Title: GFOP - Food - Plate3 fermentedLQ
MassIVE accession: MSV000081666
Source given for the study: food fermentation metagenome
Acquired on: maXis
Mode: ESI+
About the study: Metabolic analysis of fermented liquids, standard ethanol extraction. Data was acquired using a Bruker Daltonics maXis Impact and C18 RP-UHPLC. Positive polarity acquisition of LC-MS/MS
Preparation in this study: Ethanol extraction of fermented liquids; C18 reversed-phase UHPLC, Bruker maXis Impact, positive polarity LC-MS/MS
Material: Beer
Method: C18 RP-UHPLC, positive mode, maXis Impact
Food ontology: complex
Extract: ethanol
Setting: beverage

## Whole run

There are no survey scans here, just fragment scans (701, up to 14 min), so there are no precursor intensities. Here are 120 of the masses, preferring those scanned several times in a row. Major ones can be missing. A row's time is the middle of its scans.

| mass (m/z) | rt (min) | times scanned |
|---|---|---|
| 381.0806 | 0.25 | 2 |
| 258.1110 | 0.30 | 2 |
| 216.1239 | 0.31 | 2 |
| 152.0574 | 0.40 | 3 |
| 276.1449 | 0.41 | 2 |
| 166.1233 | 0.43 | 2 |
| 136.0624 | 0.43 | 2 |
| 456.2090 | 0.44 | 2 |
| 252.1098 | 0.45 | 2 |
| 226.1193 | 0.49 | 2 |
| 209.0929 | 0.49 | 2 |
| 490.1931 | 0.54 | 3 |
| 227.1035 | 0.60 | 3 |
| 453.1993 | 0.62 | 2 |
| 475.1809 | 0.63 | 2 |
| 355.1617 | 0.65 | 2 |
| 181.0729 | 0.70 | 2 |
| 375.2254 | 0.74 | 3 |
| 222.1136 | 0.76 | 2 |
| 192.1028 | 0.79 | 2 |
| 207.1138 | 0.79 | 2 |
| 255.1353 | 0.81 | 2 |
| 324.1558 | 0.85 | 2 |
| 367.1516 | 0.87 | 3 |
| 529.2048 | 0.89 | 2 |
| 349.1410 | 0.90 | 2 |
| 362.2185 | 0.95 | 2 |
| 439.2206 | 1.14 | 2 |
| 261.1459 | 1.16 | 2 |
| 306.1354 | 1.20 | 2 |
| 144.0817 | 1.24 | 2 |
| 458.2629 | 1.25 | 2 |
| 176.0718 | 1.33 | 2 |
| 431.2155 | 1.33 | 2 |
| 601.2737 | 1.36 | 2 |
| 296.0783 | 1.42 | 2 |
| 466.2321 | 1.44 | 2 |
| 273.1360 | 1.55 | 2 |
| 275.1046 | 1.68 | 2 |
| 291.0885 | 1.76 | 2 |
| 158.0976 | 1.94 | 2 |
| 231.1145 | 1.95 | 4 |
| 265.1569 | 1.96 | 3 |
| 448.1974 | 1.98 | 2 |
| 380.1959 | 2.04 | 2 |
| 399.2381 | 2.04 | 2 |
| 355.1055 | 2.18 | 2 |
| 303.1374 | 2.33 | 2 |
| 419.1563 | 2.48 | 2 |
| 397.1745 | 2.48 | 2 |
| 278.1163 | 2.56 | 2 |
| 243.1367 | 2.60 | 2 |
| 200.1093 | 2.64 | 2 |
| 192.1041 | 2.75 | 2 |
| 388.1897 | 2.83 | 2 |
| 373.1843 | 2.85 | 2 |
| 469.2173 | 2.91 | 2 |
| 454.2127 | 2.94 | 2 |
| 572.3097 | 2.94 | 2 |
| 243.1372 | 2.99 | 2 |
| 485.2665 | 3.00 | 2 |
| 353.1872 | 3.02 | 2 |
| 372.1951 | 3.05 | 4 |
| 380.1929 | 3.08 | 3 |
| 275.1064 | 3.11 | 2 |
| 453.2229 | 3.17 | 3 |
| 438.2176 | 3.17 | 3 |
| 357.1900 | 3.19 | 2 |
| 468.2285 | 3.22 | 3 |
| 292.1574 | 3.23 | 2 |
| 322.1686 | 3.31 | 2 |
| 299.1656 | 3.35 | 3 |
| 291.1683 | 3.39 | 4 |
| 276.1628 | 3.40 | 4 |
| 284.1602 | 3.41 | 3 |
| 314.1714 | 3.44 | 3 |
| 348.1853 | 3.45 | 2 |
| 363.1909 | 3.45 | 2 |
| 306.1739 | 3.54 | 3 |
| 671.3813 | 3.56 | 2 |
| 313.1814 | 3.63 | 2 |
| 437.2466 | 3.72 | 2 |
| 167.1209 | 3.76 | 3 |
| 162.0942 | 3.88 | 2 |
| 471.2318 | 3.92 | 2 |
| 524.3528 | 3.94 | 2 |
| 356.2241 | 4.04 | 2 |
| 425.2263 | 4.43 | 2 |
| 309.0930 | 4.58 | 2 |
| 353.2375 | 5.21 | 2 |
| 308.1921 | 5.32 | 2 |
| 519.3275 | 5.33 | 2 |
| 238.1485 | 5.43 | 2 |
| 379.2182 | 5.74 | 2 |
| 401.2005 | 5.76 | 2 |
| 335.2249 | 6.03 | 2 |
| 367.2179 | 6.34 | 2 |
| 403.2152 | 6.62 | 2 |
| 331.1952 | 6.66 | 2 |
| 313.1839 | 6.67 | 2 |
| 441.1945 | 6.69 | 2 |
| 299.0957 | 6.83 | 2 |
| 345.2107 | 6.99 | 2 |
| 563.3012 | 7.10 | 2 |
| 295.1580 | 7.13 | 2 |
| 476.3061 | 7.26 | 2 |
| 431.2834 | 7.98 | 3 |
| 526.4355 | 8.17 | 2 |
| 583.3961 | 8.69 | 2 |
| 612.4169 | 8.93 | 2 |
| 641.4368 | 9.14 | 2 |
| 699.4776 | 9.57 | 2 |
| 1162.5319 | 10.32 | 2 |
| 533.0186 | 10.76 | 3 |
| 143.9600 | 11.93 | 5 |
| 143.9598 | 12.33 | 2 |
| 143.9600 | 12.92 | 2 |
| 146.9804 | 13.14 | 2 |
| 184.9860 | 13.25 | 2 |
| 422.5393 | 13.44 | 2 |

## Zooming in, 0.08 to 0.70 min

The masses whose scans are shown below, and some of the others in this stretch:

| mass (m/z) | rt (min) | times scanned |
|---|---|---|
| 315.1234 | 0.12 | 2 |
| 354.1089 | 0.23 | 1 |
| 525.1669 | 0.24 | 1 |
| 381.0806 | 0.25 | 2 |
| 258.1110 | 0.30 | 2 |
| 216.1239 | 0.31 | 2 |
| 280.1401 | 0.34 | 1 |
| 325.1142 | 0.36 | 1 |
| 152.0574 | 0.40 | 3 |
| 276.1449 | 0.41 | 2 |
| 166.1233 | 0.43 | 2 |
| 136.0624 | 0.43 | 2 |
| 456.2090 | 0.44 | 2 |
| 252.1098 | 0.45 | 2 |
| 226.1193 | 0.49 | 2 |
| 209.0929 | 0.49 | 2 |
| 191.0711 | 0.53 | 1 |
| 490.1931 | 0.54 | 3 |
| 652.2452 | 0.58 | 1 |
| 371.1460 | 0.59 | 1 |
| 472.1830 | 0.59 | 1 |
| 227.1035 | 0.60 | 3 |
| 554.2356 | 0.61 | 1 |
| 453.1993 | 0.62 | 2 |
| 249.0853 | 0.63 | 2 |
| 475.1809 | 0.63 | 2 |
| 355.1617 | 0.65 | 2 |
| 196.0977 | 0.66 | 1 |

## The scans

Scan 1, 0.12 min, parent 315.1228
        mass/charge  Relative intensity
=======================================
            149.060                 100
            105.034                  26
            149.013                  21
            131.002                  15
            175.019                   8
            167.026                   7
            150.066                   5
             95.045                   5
Tentatively Diethylene glycol dibenzoate, O=C(OCCOCCOC(=O)c1ccccc1)c1ccccc1 (C18H18O5, [M+H]+). (p = 0.69).
Candidates for C18H18O5 [M+H]+, with the chance of each: Diethylene glycol dibenzoate, O=C(OCCOCCOC(=O)c1ccccc1)c1ccccc1 (69%); not listed (31%)
Assigned peaks: 149.060 C9H9O2+; 105.034 C7H5O+

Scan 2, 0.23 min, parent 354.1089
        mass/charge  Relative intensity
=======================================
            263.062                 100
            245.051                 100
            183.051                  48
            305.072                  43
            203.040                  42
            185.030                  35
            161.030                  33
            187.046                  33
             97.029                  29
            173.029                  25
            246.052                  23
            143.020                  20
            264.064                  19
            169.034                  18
No confident formula. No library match.

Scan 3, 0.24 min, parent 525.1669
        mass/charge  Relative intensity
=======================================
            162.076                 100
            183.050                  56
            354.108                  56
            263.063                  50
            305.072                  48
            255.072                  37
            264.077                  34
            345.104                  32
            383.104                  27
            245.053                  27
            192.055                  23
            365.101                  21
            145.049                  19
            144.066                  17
Losses from the precursor: C6H12O6 to 345.104. No confident formula. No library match.

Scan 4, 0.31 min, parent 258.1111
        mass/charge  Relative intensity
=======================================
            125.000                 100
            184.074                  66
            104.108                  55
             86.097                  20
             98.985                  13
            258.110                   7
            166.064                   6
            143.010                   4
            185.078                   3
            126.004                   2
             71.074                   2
Neutral formula C8H20NO6P ([M+H]+); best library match Glycero-3-phosphocholine, SMILES C[N+](C)(C)CCOP(=O)([O-])OCC(O)CO. Belongs to Lipids and lipid-like molecules > Glycerophospholipids.
Assigned peaks: 258.110 precursor; 184.074 C5H15NO4P+ phosphocholine head group; 166.064 C5H13NO3P+ (piece *P(=O)([O-])OCC[N+](C)(C)C); 125.000 C2H6O4P+; 104.108 C5H14NO+ choline; 98.985 H4O4P+; 86.097 C5H12N+

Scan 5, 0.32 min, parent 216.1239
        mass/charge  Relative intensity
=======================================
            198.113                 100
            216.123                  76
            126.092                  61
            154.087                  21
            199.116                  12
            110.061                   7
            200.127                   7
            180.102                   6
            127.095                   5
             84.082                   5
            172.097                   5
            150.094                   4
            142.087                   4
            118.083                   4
Composition C10H18NO4+; not identified further. (p = 1.00).
Assigned peaks: 216.123 precursor; 198.113 C10H16NO3+ (loss of H2O); 180.102 C10H14NO2+ (loss of 2 H2O); 172.097 C8H14NO3+ (loss of C2H4O); 154.087 C8H12NO2+ (loss of C2H6O2); 142.087 C7H12NO2+ (loss of C3H6O2); 126.092 C7H12NO+ (loss of C3H6O3); 110.061 C6H8NO+; 84.082 C5H10N+

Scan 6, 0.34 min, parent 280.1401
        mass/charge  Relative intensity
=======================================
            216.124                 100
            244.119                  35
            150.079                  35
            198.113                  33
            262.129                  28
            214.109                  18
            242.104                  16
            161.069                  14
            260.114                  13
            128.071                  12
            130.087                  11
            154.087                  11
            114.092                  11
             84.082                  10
Likely formula C11H21NO7 ([M+H]+, ion C11H22NO7+). (p = 0.96). Class: Carboxylic acids and derivatives.
Candidates for C11H21NO7 [M+H]+, with the chance of each: CC(C)C(NCC(=O)C(O)C(O)C(O)CO)C(=O)O (22%); N-(1-Deoxy-1-fructosyl)valine, CC(C)C(NCC1(O)OC(CO)C(O)C1O)C(=O)O (20%); N-(1-deoxy-fructopyranos-1-yl)-valine betaine, CC(C)C(NCC1(O)OCC(O)C(O)C1O)C(=O)O (19%); CC(C)C(NC(C=O)C(O)C(O)C(O)CO)C(=O)O (8%); not listed (31%)
Assigned peaks: 262.129 C11H20NO6+ (loss of H2O); 244.119 C11H18NO5+ (loss of 2 H2O); 216.124 C10H18NO4+ (loss of CH2O2 + H2O); 214.109 C10H16NO4+; 198.113 C10H16NO3+; 154.087 C8H12NO2+; 130.087 C6H12NO2+; 128.071 C6H10NO2+; 114.092 C6H12NO+; 84.082 C5H10N+

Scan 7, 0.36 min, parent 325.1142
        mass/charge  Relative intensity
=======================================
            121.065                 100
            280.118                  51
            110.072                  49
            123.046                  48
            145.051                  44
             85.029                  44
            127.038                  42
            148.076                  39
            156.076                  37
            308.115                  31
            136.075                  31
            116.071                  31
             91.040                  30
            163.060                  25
Losses from the precursor: C6H10O5 to 163.060, C6H12O6 to 145.051. By mass alone: 116.071 C5H10NO2+, 91.040 C3H7O3+, 85.029 C4H5O2+. No confident formula. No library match.

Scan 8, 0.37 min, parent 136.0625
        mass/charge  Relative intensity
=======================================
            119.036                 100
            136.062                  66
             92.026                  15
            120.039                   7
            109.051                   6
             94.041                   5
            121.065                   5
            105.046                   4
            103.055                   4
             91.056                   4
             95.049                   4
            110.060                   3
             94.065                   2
Composition C5H6N5+; not identified further. (p = 1.00). Class: Imidazopyrimidines.
Assigned peaks: 136.062 precursor; 119.036 C5H3N4+ (loss of NH3); 109.051 C4H5N4+ (loss of HCN); 94.041 C4H4N3+ (loss of CH2N2); 92.026 C4H2N3+ (loss of CH4N2)

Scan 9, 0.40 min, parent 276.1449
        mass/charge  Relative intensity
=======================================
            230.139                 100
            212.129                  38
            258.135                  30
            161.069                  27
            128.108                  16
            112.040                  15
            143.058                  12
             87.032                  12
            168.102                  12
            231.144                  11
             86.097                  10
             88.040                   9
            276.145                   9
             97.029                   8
Composition C12H22NO6+; not identified further. (p = 1.00). Class: Carboxylic acids and derivatives.
Assigned peaks: 276.145 precursor; 258.135 C12H20NO5+ (loss of H2O); 230.139 C11H20NO4+ (loss of CH2O2); 212.129 C11H18NO3+ (loss of CH2O2 + H2O); 168.102 C9H14NO2+; 128.108 C7H14NO+; 112.040 C5H6NO2+; 97.029 C5H5O2+; 88.040 C3H6NO2+; 86.097 C5H12N+

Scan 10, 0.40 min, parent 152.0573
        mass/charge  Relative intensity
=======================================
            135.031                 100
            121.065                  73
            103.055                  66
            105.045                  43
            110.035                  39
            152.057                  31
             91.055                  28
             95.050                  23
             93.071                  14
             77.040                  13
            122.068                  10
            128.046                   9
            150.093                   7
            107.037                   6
Composition C5H6N5O+; not identified further. Some main peaks are unassigned, so the spectrum may be mixed.

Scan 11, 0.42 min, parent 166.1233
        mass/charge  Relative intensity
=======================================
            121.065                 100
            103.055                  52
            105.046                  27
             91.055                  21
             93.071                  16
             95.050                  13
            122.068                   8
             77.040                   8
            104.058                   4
Composition C10H16NO+; not identified further. (p = 1.00).
Assigned peaks: 121.065 C8H9O+ (loss of C2H7N); 103.055 C8H7+; 95.050 C6H7O+ (loss of C4H9N); 93.071 C7H9+ (loss of C3H7NO); 91.055 C7H7+ (loss of C3H9NO); 77.040 C6H5+ (loss of C4H11NO)

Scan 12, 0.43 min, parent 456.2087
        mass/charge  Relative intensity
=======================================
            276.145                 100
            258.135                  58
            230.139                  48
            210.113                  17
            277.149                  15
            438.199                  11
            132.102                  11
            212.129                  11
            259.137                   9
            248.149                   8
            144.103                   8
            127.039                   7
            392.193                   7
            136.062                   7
Likely formula C18H33NO12 ([M+H]+, ion C18H34NO12+). (p = 0.98).
Candidates for C18H33NO12 [M+H]+, with the chance of each: CC(C)CC(NCC1(O)OCC(O)C(OC2OC(CO)C(O)C(O)C2O)C1O)C(=O)O (23%); CC(C)CC(NCC1(O)OC(CO)C(OC2OC(CO)C(O)C(O)C2O)C1O)C(=O)O (13%); not listed (64%)
Assigned peaks: 438.199 C18H32NO11+ (loss of H2O); 392.193 C17H30NO9+ (loss of CH2O2 + H2O); 276.145 C12H22NO6+; 258.135 C12H20NO5+; 248.149 C11H22NO5+; 230.139 C11H20NO4+; 212.129 C11H18NO3+; 210.113 C11H16NO3+; 144.103 C7H14NO2+; 136.062 C4H10NO4+; 132.102 C6H14NO2+; 127.039 C6H7O3+

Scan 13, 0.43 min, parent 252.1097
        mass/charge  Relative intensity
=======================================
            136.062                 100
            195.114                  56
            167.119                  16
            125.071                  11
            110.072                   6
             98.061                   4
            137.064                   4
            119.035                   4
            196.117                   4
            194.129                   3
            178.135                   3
[M+H]+ of C10H13N5O3; a weak lead is Deoxyadenosine, Nc1ncnc2c1ncn2C1CC(O)C(CO)O1 or something close to it. (p = 0.67).
Candidates for C10H13N5O3 [M+H]+, with the chance of each: Deoxyadenosine, Nc1ncnc2c1ncn2C1CC(O)C(CO)O1 (41%); 5'-deoxyadenosine, CC1OC(n2cnc3c(N)ncnc32)C(O)C1O (6%); cordycepin, Nc1ncnc2c1ncn2C1OC(CO)CC1O (5%); not listed (48%)
Assigned peaks: 136.062 C5H6N5+; 125.071 C6H9N2O+; 110.072 C5H8N3+; 98.061 C5H8NO+

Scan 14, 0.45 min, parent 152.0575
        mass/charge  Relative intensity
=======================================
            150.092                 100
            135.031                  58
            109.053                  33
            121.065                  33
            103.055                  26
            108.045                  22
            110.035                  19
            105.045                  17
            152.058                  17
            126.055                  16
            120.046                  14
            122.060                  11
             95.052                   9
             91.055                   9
Composition C5H6N5O+; not identified further.

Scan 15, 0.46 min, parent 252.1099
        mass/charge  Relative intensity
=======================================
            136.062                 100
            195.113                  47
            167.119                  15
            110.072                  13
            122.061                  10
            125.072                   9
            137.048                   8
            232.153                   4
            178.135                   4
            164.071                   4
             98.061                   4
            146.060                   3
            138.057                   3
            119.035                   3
[M+H]+ of C10H13N5O3; a weak lead is Deoxyadenosine, Nc1ncnc2c1ncn2C1CC(O)C(CO)O1 or something close to it. (p = 0.65).
Candidates for C10H13N5O3 [M+H]+, with the chance of each: Deoxyadenosine, Nc1ncnc2c1ncn2C1CC(O)C(CO)O1 (40%); 5'-deoxyadenosine, CC1OC(n2cnc3c(N)ncnc32)C(O)C1O (6%); cordycepin, Nc1ncnc2c1ncn2C1OC(CO)CC1O (5%); not listed (49%)
Assigned peaks: 136.062 C5H6N5+; 125.072 C6H9N2O+; 122.061 C7H8NO+; 110.072 C5H8N3+

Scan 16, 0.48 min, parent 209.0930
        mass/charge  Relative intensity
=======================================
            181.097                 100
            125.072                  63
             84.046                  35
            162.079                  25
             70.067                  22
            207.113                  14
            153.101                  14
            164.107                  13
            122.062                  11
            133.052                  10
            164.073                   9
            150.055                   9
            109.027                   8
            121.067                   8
Ion formula probably C10H13N2O3+. (p = 0.57).
Assigned peaks: 181.097 C9H13N2O2+ (loss of CO); 164.073 C9H10NO2+ (loss of CH3NO); 150.055 C8H8NO2+ (loss of C2H5NO); 125.072 C6H9N2O+ (loss of C4H4O2); 122.062 C7H8NO+ (loss of C3H5NO2); 121.067 C8H9O+ (loss of C2H4N2O2); 84.046 C4H6NO+

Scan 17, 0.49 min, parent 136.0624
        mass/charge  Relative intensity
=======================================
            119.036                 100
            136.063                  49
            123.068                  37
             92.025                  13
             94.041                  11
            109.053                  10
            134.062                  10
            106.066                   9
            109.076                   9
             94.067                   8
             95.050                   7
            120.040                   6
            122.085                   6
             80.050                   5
Losses from the precursor: NH3 to 119.036, HCN to 109.053. No confident formula. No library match.

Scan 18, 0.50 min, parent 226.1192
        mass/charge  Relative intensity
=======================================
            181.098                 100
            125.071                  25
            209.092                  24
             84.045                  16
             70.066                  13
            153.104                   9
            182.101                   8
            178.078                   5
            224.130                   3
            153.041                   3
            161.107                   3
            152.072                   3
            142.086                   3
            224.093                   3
Likely formula C10H15N3O3 ([M+H]+, ion C10H16N3O3+). (p = 0.79). Class: Carboxylic acids and derivatives.
Candidates, with the chance of each: NC(=O)CCC1NC(=O)C2CCCN2C1=O as [M+H]+ (in silico) (17%); NC(=O)C1CCC(=O)N2CCCC2C(=O)N1 as [M+H]+ (6%); 1,7-diazatricyclo[7.3.0.03,7]dodecane-2,6,8-trione, O=C1C2CCC(=O)N2C(=O)C2CCCN12 as [M+NH4]+ (3%); not listed (74%)
Assigned peaks: 209.092 C10H13N2O3+ (loss of NH3); 181.098 C9H13N2O2+ (loss of CH3NO); 153.104 C8H13N2O+ (loss of C2H3NO2); 125.071 C6H9N2O+; 84.045 C4H6NO+; 70.066 C4H8N+

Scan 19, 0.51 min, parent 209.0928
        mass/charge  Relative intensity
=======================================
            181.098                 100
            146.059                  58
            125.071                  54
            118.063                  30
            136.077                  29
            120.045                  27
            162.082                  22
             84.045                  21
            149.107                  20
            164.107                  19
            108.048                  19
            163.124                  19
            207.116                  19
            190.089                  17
Comes out with scan 18, and the two masses fit one molecule, C10H15N3O3, as [M+H]+ there and [M+H-NH3]+ here. That would make the ion C10H13N2O3+.
Assigned peaks: 181.098 C9H13N2O2+ (loss of CO); 136.077 C8H10NO+ (loss of C2H3NO2); 125.071 C6H9N2O+ (loss of C4H4O2); 120.045 C7H6NO+ (loss of C3H7NO2); 84.045 C4H6NO+

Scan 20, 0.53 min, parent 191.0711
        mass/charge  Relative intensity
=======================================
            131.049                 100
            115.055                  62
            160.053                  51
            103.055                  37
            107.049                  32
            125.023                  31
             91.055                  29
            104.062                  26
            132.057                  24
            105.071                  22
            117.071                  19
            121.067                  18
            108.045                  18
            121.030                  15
Composition C11H11O3+; not identified further. (p = 0.98).
Assigned peaks: 131.049 C9H7O+ (loss of C2H4O2); 125.023 C6H5O3+ (loss of C5H6); 121.067 C8H9O+ (loss of C3H2O2); 121.030 C7H5O2+ (loss of C4H6O); 117.071 C9H9+ (loss of C2H2O3); 115.055 C9H7+ (loss of C2H4O3); 107.049 C7H7O+ (loss of C4H4O2); 105.071 C8H9+ (loss of C3H2O3); 103.055 C8H7+ (loss of C3H4O3); 91.055 C7H7+

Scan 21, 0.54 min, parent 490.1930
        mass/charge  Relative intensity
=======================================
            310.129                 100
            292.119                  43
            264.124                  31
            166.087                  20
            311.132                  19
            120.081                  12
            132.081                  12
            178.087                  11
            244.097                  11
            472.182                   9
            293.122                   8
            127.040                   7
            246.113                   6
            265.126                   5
Likely formula C21H31NO12 ([M+H]+, ion C21H32NO12+). (p = 0.99). Class: Carboxylic acids and derivatives.
Candidates for C21H31NO12 [M+H]+, with the chance of each: O=C(O)C(Cc1ccccc1)NCC1(O)OCC(O)C(OC2OC(CO)C(O)C(O)C2O)C1O (24%); O=C(O)C(Cc1ccccc1)NCC1(O)OC(CO)C(OC2OC(CO)C(O)C(O)C2O)C1O (in silico) (6%); not listed (70%)
Assigned peaks: 472.182 C21H30NO11+ (loss of H2O); 310.129 C15H20NO6+; 292.119 C15H18NO5+; 264.124 C14H18NO4+; 246.113 C14H16NO3+; 244.097 C14H14NO3+; 178.087 C10H12NO2+; 166.087 C9H12NO2+; 132.081 C9H10N+; 127.040 C6H7O3+; 120.081 C8H10N+

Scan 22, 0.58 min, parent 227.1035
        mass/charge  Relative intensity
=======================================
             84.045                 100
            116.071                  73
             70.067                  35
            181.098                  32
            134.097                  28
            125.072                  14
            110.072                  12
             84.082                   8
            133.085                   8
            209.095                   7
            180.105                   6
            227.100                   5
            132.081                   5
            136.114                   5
Composition C10H15N2O4+; not identified further. (p = 1.00). Class: Carboxylic acids and derivatives.
Assigned peaks: 209.095 C10H13N2O3+ (loss of H2O); 181.098 C9H13N2O2+ (loss of CH2O2); 136.114 C9H14N+ (loss of CHNO4); 134.097 C9H12N+ (loss of CH3NO4); 132.081 C9H10N+ (loss of CH5NO4); 125.072 C6H9N2O+; 116.071 C5H10NO2+; 84.082 C5H10N+; 84.045 C4H6NO+; 70.067 C4H8N+

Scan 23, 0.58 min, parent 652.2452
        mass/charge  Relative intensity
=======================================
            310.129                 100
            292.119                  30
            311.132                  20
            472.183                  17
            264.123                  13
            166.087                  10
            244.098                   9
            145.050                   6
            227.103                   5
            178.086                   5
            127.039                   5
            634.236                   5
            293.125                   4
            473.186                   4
Likely formula C27H41NO17 ([M+H]+, ion C27H42NO17+). (p = 0.99).
Assigned peaks: 634.236 C27H40NO16+ (loss of H2O); 472.183 C21H30NO11+; 310.129 C15H20NO6+; 292.119 C15H18NO5+; 264.123 C14H18NO4+; 244.098 C14H14NO3+; 178.086 C10H12NO2+; 166.087 C9H12NO2+; 145.050 C6H9O4+; 127.039 C6H7O3+

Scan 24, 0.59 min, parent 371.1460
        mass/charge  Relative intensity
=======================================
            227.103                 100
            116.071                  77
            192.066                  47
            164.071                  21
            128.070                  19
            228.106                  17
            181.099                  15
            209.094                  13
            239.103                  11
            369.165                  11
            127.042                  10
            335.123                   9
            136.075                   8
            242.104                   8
Composition C16H23N2O8+; not identified further. (p = 1.00). Class: Carboxylic acids and derivatives.
Assigned peaks: 335.123 C16H19N2O6+ (loss of 2 H2O); 242.104 C11H16NO5+; 239.103 C11H15N2O4+; 227.103 C10H15N2O4+; 209.094 C10H13N2O3+; 192.066 C10H10NO3+; 181.099 C9H13N2O2+; 164.071 C9H10NO2+; 136.075 C8H10NO+; 128.070 C6H10NO2+; 116.071 C5H10NO2+

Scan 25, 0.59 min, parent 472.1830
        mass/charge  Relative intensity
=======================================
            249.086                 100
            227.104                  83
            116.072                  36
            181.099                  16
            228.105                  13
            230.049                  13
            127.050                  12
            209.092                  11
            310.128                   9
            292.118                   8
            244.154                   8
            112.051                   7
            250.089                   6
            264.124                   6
Ion formula probably C21H30NO11+. (p = 0.81).
Candidates, with the chance of each: O=C(O)C(Cc1ccccc1)NCC1(O)OCC(O)C(OC2OC(CO)C(O)C(O)C2O)C1O as [M+H-H2O]+ (26%); O=C(O)C(Cc1ccccc1)NCC12OCC3OC(CO)(OCC(O1)C(O)C2O)C(O)C3O as [M+H]+ (in silico) (4%); not listed (70%)
Assigned peaks: 264.124 C14H18NO4+; 244.154 C12H22NO4+; 116.072 C5H10NO2+

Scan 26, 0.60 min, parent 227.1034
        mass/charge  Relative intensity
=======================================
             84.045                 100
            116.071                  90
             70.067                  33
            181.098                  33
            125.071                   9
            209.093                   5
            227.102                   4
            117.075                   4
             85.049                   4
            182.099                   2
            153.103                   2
Level 2: PyroGlu-Pro | C10H14N2O4 | [M+H]+ | C1(C(=O)N2CCCC2C(=O)O)CCC(=O)N1. Belongs to Organic acids and derivatives > Carboxylic acids and derivatives.
Assigned peaks: 227.102 precursor; 209.093 C10H13N2O3+ (loss of H2O); 181.098 C9H13N2O2+ (loss of CH2O2); 125.071 C6H9N2O+; 116.071 C5H10NO2+; 84.045 C4H6NO+ (piece *C1CCC(=O)N1); 70.067 C4H8N+ pyrrolinium (proline/pyrrolidine immonium)

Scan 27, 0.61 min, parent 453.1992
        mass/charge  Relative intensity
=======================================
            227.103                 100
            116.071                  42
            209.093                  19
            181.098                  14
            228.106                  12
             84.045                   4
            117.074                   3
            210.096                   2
Comes out with scan 26, and together they fit one molecule, C10H14N2O4, as [M+H]+ there and [2M+H]+ here. That would make the ion C20H29N4O8+.
Assigned peaks: 227.103 C10H15N2O4+; 209.093 C10H13N2O3+; 181.098 C9H13N2O2+; 116.071 C5H10NO2+; 84.045 C4H6NO+

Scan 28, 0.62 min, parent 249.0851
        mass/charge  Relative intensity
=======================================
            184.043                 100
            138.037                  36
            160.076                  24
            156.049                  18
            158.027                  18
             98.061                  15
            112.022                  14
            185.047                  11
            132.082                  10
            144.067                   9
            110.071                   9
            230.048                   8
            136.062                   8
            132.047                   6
Elutes with scan 26, and the two masses fit one molecule, C10H14N2O4, as [M+H]+ there and [M+Na]+ here. The ion is then C10H14N2NaO4+.

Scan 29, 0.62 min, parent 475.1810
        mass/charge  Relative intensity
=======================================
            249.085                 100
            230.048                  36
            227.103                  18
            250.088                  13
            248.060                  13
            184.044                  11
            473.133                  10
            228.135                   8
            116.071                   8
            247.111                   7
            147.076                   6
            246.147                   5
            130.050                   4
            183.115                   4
Appears at about the same time as scan 26, and together they fit one molecule, C10H14N2O4, as [M+H]+ there and [2M+Na]+ here. [2M+Na]+ of C10H14N2O4; a weak lead is PyroGlu-Pro, O=C1CCC(C(=O)N2CCCC2C(=O)O)N1 or something close to it. (p = 0.54). Class: Carboxylic acids and derivatives. Another ion of the same compound would help confirm this.
Assigned peaks: 230.048 C12H8NO4+; 147.076 C5H11N2O3+; 116.071 C5H10NO2+

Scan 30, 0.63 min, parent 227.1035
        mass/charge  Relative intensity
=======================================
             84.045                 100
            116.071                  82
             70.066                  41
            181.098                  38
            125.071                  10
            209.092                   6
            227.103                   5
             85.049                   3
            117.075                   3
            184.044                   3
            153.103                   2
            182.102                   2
Neutral formula C10H14N2O4 ([M+H]+); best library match PyroGlu-Pro, SMILES O=C1CCC(C(=O)N2CCCC2C(=O)O)N1. Class: Carboxylic acids and derivatives.
Assigned peaks: 227.103 precursor; 209.092 C10H13N2O3+ (loss of H2O); 181.098 C9H13N2O2+ (loss of CH2O2); 116.071 C5H10NO2+; 84.045 C4H6NO+ (piece *C1CCC(=O)N1); 70.066 C4H8N+ pyrrolinium (proline/pyrrolidine immonium)

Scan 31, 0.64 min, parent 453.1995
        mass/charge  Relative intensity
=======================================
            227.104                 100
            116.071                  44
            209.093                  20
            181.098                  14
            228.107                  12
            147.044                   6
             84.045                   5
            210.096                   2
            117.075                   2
Elutes with scan 26, and the two masses fit one molecule, C10H14N2O4, as [M+H]+ there and [2M+H]+ here. So this ion is probably C20H29N4O8+.
Assigned peaks: 227.104 C10H15N2O4+; 209.093 C10H13N2O3+; 181.098 C9H13N2O2+; 147.044 C9H7O2+; 116.071 C5H10NO2+; 84.045 C4H6NO+

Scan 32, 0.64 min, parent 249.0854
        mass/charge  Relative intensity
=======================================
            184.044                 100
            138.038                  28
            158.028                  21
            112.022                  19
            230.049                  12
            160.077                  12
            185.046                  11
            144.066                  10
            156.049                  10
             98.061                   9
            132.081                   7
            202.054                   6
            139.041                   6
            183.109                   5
Comes out with scan 26, and together they fit one molecule, C10H14N2O4, as [M+H]+ there and [M+Na]+ here. So this ion is probably C10H14N2NaO4+.

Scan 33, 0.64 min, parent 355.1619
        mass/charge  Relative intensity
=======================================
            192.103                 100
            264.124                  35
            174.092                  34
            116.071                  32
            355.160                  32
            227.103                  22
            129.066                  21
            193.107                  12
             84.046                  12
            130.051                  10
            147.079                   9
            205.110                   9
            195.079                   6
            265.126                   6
By mass alone: 130.051 C5H8NO3+, 116.071 C5H10NO2+, 84.046 C4H6NO+. No confident formula. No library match.

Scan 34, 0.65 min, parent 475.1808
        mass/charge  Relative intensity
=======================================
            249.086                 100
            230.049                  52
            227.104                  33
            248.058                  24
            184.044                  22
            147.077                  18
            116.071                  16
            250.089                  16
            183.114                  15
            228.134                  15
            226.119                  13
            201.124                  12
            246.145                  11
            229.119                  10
Elutes with scan 26, and together they fit one molecule, C10H14N2O4, as [M+H]+ there and [2M+Na]+ here. [2M+Na]+ of C10H14N2O4; a weak lead is PyroGlu-Pro, O=C1CCC(C(=O)N2CCCC2C(=O)O)N1 or something close to it. (p = 0.69). Class: Carboxylic acids and derivatives. Another ion of the same compound would help confirm this.
Assigned peaks: 248.058 C12H10NO5+; 183.114 C9H15N2O2+; 147.077 C5H11N2O3+; 116.071 C5H10NO2+

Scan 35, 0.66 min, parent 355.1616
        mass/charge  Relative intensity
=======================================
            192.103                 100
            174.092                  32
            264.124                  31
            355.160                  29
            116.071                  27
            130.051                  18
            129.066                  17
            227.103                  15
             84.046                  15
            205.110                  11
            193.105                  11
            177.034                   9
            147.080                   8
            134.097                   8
By mass alone: 116.071 C5H10NO2+, 84.046 C4H6NO+. No confident formula. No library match.

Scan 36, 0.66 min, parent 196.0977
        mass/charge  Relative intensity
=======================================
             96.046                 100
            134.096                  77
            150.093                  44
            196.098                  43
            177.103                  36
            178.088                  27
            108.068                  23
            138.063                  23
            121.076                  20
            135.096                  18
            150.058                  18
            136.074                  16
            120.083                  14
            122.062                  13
Composition C10H14NO3+; not identified further. (p = 0.97).
Assigned peaks: 196.098 precursor; 178.088 C10H12NO2+ (loss of H2O); 150.093 C9H12NO+ (loss of CH2O2); 134.096 C9H12N+ (loss of CH2O3); 120.083 C8H10N+ (loss of C2H4O3); 96.046 C5H6NO+

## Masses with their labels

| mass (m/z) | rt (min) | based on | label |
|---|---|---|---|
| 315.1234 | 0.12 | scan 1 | tentatively Diethylene glycol dibenzoate, C18H18O5 [M+H]+, usually a lab contaminant |
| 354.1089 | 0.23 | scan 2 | unknown |
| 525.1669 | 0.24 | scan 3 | unknown |
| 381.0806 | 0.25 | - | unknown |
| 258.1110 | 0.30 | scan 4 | putatively Glycero-3-phosphocholine, C8H20NO6P [M+H]+ |
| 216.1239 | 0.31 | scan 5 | C10H18NO4+ |
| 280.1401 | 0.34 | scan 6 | probably C11H21NO7 [M+H]+ |
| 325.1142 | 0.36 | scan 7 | unknown |
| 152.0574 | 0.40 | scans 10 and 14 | probably C5H6N5O+ (the spectrum may be mixed) |
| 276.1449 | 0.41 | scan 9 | C12H22NO6+ |
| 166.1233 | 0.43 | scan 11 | C10H16NO+ |
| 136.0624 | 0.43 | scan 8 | C5H6N5+ |
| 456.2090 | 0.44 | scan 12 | probably C18H33NO12 [M+H]+ |
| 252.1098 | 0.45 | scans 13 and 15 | tentatively Deoxyadenosine or an isomer, C10H13N5O3 [M+H]+ |
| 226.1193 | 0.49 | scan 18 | probably C10H15N3O3 [M+H]+ |
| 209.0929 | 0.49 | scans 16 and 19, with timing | probably [M+H-NH3]+ of the molecule that gives 226.1193 (C10H15N3O3) |
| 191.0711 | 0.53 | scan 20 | C11H11O3+ |
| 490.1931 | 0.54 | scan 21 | probably C21H31NO12 [M+H]+ |
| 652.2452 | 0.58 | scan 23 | probably C27H41NO17 [M+H]+ |
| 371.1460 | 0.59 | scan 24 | C16H23N2O8+ |
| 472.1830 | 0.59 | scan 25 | tentatively C21H30NO11+ |
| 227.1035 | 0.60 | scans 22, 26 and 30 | putatively PyroGlu-Pro, C10H14N2O4 [M+H]+ |
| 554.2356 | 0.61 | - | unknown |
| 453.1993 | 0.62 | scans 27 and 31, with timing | probably [2M+H]+ of the molecule that gives 227.1035 (putatively PyroGlu-Pro) |
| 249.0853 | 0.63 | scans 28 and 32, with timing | probably [M+Na]+ of the molecule that gives 227.1035 (putatively PyroGlu-Pro) |
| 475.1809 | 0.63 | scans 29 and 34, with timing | probably [2M+Na]+ of the molecule that gives 227.1035 (putatively PyroGlu-Pro) |
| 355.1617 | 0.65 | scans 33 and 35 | unknown |
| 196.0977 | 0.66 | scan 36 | C10H14NO3+ |

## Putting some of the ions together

- At 0.49 min, 2 masses probably come from one molecule, C10H15N3O3: 226.1193 [M+H]+ and 209.0929 [M+H-NH3]+.
- At 0.60 min, 4 masses probably come from one molecule, putatively PyroGlu-Pro (C10H14N2O4): 227.1035 [M+H]+, 249.0853 [M+Na]+, 453.1993 [2M+H]+ and 475.1809 [2M+Na]+.